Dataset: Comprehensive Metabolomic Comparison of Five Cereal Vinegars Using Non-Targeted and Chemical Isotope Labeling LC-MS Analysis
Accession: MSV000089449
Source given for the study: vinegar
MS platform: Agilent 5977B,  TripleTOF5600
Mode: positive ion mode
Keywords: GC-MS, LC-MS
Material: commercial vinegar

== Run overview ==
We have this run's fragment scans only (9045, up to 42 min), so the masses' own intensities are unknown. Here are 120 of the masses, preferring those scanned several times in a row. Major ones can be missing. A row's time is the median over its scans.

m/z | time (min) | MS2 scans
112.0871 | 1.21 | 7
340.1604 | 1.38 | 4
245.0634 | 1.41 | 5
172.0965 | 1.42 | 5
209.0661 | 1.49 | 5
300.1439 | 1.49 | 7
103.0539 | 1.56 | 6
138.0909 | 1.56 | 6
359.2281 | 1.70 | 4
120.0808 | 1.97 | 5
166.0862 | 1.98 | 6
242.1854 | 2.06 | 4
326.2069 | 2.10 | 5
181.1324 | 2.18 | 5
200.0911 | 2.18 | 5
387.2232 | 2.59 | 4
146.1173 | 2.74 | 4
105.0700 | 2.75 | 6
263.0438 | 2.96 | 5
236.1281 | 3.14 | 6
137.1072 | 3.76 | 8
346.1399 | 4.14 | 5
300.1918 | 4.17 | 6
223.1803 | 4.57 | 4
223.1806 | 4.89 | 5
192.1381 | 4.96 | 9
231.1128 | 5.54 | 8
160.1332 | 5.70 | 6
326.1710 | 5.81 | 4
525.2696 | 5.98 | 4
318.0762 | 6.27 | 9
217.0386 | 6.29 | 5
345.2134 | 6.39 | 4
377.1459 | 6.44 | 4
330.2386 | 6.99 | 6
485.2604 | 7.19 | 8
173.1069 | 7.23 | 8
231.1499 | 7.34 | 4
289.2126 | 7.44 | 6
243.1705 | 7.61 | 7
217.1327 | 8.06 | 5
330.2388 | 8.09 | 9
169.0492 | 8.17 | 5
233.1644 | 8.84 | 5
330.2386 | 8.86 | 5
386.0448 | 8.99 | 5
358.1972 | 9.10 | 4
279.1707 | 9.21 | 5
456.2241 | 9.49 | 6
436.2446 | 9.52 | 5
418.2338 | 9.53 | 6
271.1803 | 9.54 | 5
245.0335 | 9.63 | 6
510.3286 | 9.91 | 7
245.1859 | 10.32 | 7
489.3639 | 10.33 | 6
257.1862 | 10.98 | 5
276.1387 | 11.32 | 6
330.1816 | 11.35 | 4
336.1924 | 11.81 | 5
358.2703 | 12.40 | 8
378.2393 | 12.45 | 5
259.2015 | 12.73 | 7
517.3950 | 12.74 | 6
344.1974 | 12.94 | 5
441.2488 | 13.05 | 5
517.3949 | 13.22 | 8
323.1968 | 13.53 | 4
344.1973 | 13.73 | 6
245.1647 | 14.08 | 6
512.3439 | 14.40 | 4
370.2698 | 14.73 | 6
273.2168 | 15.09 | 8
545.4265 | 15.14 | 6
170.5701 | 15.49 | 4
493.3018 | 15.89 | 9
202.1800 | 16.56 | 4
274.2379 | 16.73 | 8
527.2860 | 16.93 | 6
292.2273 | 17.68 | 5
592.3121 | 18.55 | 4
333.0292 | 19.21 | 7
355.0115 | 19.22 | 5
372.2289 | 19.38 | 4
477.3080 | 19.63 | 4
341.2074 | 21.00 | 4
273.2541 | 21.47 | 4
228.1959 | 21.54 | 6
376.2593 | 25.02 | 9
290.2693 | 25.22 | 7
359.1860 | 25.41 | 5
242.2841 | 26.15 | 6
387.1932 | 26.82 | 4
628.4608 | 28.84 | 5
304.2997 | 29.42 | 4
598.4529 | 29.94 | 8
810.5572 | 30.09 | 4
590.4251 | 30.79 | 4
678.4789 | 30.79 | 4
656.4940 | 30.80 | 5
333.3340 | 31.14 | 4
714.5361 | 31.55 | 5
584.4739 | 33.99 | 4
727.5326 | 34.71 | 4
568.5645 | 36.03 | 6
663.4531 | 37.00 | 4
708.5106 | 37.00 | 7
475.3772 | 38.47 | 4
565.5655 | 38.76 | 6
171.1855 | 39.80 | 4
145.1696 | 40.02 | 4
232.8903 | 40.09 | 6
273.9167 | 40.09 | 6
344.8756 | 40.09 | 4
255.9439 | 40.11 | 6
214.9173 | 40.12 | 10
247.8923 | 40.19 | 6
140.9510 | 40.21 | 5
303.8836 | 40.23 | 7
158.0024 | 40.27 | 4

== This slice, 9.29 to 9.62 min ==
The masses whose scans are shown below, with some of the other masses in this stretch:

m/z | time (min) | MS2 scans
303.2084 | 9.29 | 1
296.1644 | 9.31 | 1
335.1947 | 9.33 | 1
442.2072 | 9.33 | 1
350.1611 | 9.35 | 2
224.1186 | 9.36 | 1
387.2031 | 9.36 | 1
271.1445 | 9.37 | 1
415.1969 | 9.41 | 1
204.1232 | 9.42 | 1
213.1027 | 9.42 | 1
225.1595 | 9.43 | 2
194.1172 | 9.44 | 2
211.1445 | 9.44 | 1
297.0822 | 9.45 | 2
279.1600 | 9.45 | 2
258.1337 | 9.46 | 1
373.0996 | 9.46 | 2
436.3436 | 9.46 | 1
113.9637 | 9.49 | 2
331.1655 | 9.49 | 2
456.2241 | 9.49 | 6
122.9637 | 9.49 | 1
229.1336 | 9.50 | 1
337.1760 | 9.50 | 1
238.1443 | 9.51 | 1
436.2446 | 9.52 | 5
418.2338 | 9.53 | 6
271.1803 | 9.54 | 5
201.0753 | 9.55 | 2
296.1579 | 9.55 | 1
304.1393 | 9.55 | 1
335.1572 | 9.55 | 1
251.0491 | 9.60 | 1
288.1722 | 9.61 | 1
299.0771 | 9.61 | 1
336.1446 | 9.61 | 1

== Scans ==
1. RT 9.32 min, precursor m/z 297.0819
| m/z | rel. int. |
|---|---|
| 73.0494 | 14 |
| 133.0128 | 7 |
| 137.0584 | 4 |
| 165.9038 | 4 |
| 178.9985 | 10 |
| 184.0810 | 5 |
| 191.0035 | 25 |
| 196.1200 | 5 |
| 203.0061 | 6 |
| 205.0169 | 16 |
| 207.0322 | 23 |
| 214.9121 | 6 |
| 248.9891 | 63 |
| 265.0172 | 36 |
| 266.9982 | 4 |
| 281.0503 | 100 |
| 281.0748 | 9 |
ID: Likely siloxane background ion.

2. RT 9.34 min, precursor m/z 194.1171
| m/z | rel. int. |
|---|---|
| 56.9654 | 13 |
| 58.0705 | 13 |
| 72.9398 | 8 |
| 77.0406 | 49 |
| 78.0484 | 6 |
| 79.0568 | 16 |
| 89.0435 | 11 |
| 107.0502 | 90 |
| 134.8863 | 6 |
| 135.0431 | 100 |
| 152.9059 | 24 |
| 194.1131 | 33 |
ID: Ion formula probably C11H16NO2+. This spectrum alone may not be enough to confirm it.

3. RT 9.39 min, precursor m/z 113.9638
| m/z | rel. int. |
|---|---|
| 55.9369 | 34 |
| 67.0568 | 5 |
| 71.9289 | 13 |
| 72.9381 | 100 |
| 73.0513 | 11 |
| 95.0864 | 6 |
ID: Likely inorganic or metal-containing ion.

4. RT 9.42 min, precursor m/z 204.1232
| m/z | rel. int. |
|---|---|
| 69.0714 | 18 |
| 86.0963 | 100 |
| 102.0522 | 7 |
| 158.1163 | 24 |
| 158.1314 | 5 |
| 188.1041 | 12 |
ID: Ion formula probably C9H18NO4+. This spectrum alone may not be enough to confirm it.
Annotated peaks: 86.0963 C5H12N+

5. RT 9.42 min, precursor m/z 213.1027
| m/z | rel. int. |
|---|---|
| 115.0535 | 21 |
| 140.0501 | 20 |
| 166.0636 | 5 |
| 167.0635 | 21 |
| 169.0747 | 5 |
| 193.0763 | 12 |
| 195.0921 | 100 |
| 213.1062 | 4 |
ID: C13H13N2O+; most likely C13H12N2O as [M+H]+. No structure assigned.
Annotated peaks: 115.0535 C9H7+ loss of C4H6N2O; 140.0501 C10H6N+ loss of C3H7NO; 195.0921 C13H11N2+ loss of H2O
Structure candidates for C13H12N2O [M+H]+, most likely first: Cordysinin C, CC(O)c1nccc2c1[nH]c1ccccc12, p=0.49; 2-(9H-beta-Carbolin-1-yl)ethanol, OCCc1nccc2c1[nH]c1ccccc12, p=0.07; 2-(1H-perimidin-2-yl)ethanol, OCCC1=Nc2cccc3cccc(c23)N1, p=0.06; 1-(1H-perimidin-2-yl)ethanol, CC(O)C1=Nc2cccc3cccc(c23)N1, p=0.05; something else, p=0.33

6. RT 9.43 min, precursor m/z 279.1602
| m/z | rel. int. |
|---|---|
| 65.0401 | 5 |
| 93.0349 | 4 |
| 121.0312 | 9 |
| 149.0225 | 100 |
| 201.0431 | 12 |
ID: Candidate ion formulas, none certain: C16H23O4+ 0.20. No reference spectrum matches.

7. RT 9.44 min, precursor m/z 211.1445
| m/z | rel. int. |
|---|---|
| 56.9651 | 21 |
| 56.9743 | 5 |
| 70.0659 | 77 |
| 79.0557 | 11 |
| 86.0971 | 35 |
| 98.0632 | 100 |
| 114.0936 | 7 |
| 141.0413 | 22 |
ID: Fragments with one fitting formula: 86.0971 C5H12N+, 70.0659 C4H8N+. Often a marker: 86.0971 (leucine or isoleucine immonium), 70.0659 (proline immonium); isomers are possible. No confident formula. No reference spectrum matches.

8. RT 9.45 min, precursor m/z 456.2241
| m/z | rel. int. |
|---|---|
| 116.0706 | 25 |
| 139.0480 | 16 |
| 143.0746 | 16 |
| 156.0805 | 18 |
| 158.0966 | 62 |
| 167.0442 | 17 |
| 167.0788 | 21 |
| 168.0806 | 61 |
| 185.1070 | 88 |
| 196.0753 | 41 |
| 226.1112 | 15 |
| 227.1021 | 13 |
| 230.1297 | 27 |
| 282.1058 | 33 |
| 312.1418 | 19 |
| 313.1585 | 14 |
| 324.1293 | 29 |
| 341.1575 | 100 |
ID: Fragments with one fitting formula: 158.0966 C11H12N+, 156.0805 C11H10N+, 116.0706 C5H10NO2+. No confident formula. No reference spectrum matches.

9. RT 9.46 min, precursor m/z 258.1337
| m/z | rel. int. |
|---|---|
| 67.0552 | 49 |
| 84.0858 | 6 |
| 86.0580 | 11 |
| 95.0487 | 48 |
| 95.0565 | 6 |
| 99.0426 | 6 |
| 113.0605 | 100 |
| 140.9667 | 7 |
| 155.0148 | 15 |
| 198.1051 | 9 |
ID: Ion formula probably C12H20NO5+.
Annotated peaks: 67.0552 C5H7+; 95.0487 C6H7O+; 113.0605 C6H9O2+

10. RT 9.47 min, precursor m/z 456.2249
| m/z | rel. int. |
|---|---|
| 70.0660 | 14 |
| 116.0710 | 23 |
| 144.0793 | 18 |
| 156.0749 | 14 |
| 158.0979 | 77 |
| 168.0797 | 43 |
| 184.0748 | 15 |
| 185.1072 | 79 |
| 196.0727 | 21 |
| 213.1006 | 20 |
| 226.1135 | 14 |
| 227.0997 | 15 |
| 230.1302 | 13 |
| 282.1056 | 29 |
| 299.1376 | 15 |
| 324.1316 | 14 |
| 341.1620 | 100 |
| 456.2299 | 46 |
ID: Fragments with one fitting formula: 158.0979 C11H12N+, 116.0710 C5H10NO2+, 70.0660 C4H8N+. No confident formula. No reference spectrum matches.

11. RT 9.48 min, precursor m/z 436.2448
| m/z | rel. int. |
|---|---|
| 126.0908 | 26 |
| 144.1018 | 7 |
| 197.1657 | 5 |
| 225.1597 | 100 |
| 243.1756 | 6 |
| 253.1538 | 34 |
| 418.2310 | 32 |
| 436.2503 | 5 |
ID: C22H34N3O6+; most likely C22H33N3O6 as [M+H]+. No structure assigned. Class: Carboxylic acids and derivatives.
Annotated peaks: 126.0908 C7H12NO+; 144.1018 C7H14NO2+; 197.1657 C11H21N2O+; 225.1597 C12H21N2O2+; 243.1756 C17H23O+; 253.1538 C13H21N2O3+

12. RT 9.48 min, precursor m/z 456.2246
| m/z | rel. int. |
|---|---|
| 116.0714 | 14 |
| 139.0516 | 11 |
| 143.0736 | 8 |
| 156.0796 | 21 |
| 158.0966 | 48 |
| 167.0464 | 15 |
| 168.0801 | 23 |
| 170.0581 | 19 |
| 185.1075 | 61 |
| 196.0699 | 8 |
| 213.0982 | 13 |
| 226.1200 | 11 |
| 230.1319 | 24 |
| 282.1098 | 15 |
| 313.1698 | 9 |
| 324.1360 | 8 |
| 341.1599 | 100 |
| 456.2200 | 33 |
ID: Fragments with one fitting formula: 158.0966 C11H12N+, 116.0714 C5H10NO2+. No confident formula. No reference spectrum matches.

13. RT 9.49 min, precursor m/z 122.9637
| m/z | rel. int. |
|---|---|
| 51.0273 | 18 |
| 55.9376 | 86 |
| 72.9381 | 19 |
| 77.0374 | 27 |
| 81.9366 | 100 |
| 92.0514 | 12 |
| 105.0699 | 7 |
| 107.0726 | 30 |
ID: Likely inorganic or metal-containing ion.

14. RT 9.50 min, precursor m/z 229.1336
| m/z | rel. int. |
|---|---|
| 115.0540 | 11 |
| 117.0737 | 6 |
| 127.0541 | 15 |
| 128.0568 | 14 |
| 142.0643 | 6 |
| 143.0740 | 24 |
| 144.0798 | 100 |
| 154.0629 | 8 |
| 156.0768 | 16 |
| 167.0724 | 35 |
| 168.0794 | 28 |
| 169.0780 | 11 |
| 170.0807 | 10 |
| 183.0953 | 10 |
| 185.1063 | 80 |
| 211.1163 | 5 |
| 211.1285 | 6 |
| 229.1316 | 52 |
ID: Fragments with one fitting formula: 127.0541 C10H7+, 115.0540 C9H7+. No confident formula. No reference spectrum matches.

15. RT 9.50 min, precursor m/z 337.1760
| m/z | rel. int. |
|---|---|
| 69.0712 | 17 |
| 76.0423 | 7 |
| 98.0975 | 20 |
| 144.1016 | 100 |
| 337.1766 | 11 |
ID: C17H25N2O5+; most likely C17H24N2O5 as [M+H]+. No structure assigned. Class: Carboxylic acids and derivatives.
Annotated peaks: 98.0975 C6H12N+; 144.1016 C7H14NO2+; 337.1766 C17H25N2O5+ (precursor)
Structure candidates for C17H24N2O5 [M+H]+, most likely first: CCC(C)C(NCC(=O)O)C(=O)NC(Cc1ccccc1)C(=O)O (in silico), p=0.16; something else, p=0.84

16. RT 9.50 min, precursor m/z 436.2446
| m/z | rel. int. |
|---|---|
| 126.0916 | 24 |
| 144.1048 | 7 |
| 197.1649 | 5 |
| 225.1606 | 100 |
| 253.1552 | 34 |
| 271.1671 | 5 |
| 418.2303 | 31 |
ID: C22H34N3O6+; most likely C22H33N3O6 as [M+H]+. No structure assigned. Class: Carboxylic acids and derivatives.
Annotated peaks: 126.0916 C7H12NO+; 197.1649 C11H21N2O+; 225.1606 C12H21N2O2+; 253.1552 C13H21N2O3+; 271.1671 C13H23N2O4+

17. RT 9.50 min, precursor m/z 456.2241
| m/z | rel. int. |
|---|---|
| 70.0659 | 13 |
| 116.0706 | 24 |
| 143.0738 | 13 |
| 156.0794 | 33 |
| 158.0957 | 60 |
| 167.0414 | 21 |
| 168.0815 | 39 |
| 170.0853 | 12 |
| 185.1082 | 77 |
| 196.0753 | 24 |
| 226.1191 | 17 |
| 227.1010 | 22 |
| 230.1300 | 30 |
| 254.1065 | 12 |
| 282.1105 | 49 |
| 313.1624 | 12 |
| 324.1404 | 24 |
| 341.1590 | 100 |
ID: Fragments with one fitting formula: 116.0706 C5H10NO2+, 70.0659 C4H8N+. No confident formula. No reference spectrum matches.

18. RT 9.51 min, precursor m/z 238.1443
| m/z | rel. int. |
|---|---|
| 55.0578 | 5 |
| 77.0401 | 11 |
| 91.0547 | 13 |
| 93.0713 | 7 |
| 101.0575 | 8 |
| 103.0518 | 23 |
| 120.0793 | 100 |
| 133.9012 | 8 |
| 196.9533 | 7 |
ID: Fragments with one fitting formula: 91.0547 C7H7+. Candidate ion formulas, none certain: C13H20NO3+ 0.22. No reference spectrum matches.

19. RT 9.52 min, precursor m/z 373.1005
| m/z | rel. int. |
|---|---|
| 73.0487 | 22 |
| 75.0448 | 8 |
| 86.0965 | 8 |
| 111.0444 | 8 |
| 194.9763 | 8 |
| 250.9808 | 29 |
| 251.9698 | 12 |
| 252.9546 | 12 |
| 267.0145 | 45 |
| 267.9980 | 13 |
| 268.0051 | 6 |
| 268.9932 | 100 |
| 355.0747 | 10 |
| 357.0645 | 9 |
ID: Fragments with one fitting formula: 86.0965 C5H12N+, 75.0448 C3H7O2+. Candidate ion formulas, none certain: C16H18N2NaO7+ 0.09. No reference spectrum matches.

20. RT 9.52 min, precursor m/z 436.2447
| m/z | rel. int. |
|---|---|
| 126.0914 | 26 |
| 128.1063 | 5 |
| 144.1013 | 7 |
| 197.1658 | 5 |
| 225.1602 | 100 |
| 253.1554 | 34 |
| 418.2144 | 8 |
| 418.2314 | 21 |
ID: C22H34N3O6+; most likely C22H33N3O6 as [M+H]+. No structure assigned. Class: Carboxylic acids and derivatives.
Annotated peaks: 126.0914 C7H12NO+; 128.1063 C7H14NO+; 144.1013 C7H14NO2+; 197.1658 C11H21N2O+; 225.1602 C12H21N2O2+; 253.1554 C13H21N2O3+; 418.2314 C22H32N3O5+ loss of H2O

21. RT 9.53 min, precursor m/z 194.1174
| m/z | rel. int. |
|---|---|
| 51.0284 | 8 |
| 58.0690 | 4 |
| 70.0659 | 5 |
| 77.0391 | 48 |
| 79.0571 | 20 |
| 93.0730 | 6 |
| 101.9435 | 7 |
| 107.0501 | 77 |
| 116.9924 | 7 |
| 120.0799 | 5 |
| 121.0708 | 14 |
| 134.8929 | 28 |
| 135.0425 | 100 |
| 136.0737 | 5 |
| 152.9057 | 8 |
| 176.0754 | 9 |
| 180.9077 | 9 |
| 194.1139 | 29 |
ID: Ion formula probably C11H16NO2+. This spectrum alone may not be enough to confirm it. Much of the strong signal is not assigned to this ion.

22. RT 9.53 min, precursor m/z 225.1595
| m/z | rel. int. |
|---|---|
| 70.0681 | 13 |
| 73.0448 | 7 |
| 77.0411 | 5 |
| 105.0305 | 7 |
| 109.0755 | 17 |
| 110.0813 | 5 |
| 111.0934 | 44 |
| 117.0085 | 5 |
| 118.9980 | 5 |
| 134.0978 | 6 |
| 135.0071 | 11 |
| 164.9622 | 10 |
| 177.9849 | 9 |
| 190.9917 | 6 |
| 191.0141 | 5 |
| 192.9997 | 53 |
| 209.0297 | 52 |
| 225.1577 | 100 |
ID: Neutral losses: C3H9NO2 to 134.0978. Fragments with one fitting formula: 134.0978 C9H12N+. No confident formula. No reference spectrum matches.

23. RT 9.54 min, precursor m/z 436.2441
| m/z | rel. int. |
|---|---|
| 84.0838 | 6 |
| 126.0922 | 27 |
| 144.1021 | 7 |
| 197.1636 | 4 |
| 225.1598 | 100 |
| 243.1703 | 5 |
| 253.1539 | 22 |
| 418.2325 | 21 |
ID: C22H34N3O6+; most likely C22H33N3O6 as [M+H]+. No structure assigned. Class: Carboxylic acids and derivatives.
Annotated peaks: 126.0922 C7H12NO+; 144.1021 C7H14NO2+; 225.1598 C12H21N2O2+; 243.1703 C12H23N2O3+; 253.1539 C13H21N2O3+; 418.2325 C22H32N3O5+ loss of H2O

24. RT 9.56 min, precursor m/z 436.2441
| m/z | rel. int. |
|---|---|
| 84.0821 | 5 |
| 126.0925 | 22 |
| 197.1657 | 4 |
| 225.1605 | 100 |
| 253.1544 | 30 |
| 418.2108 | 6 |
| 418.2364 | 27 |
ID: C22H34N3O6+; most likely C22H33N3O6 as [M+H]+. No structure assigned. Class: Carboxylic acids and derivatives.
Annotated peaks: 84.0821 C5H10N+; 126.0925 C7H12NO+; 197.1657 C11H21N2O+; 225.1605 C12H21N2O2+; 253.1544 C13H21N2O3+; 418.2364 C22H32N3O5+ loss of H2O

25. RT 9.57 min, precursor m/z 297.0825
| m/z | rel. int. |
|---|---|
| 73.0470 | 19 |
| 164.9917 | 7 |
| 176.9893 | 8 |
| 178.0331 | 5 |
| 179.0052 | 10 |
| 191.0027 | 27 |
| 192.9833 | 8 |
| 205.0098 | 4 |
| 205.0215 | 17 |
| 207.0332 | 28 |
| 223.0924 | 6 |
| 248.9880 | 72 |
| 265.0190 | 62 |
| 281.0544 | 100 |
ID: Likely siloxane background ion.

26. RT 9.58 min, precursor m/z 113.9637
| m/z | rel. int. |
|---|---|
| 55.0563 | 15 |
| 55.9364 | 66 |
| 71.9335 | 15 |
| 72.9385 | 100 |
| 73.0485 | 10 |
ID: Likely inorganic or metal-containing ion.

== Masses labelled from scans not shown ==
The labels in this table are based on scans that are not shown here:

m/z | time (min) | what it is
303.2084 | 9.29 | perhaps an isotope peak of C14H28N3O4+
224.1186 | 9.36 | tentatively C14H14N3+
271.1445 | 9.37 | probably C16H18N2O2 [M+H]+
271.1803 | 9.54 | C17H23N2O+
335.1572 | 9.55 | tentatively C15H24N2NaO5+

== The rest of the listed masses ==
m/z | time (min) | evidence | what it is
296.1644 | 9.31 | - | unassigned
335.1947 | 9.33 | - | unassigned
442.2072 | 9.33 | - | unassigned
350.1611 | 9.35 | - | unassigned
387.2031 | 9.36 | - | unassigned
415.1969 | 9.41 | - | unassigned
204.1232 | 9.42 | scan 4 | tentatively C9H18NO4+
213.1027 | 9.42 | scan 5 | probably C13H12N2O [M+H]+
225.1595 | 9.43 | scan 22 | unassigned
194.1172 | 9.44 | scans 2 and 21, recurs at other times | tentatively C11H16NO2+ (perhaps background, or a peak's tail)
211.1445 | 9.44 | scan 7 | unassigned
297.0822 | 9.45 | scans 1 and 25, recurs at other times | probably a siloxane background ion (perhaps background, or a peak's tail)
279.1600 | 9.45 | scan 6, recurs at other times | unassigned (perhaps background, or a peak's tail)
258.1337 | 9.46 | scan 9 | tentatively C12H20NO5+
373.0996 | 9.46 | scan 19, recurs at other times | unassigned (perhaps background, or a peak's tail)
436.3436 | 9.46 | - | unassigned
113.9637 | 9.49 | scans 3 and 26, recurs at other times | probably an inorganic or metal-containing ion (perhaps background, or a peak's tail)
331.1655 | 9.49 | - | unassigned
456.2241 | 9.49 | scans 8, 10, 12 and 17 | unassigned
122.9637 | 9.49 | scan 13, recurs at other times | probably an inorganic or metal-containing ion (perhaps background, or a peak's tail)
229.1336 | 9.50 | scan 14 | unassigned
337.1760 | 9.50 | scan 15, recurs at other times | probably C17H24N2O5 [M+H]+ (perhaps background, or a peak's tail)
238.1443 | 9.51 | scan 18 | unassigned
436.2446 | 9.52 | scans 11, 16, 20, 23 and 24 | probably C22H33N3O6 [M+H]+
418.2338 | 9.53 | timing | probably [M+H-H2O]+ of the molecule that gives 436.2446 (C22H33N3O6)
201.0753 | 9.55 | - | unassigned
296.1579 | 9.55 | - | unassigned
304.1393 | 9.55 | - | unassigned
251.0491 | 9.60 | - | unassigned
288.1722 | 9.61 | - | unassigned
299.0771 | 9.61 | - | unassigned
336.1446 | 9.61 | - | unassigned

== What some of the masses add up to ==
- At 9.52 min, 2 masses probably come from one molecule, C22H33N3O6: 436.2446 [M+H]+ and 418.2338 [M+H-H2O]+.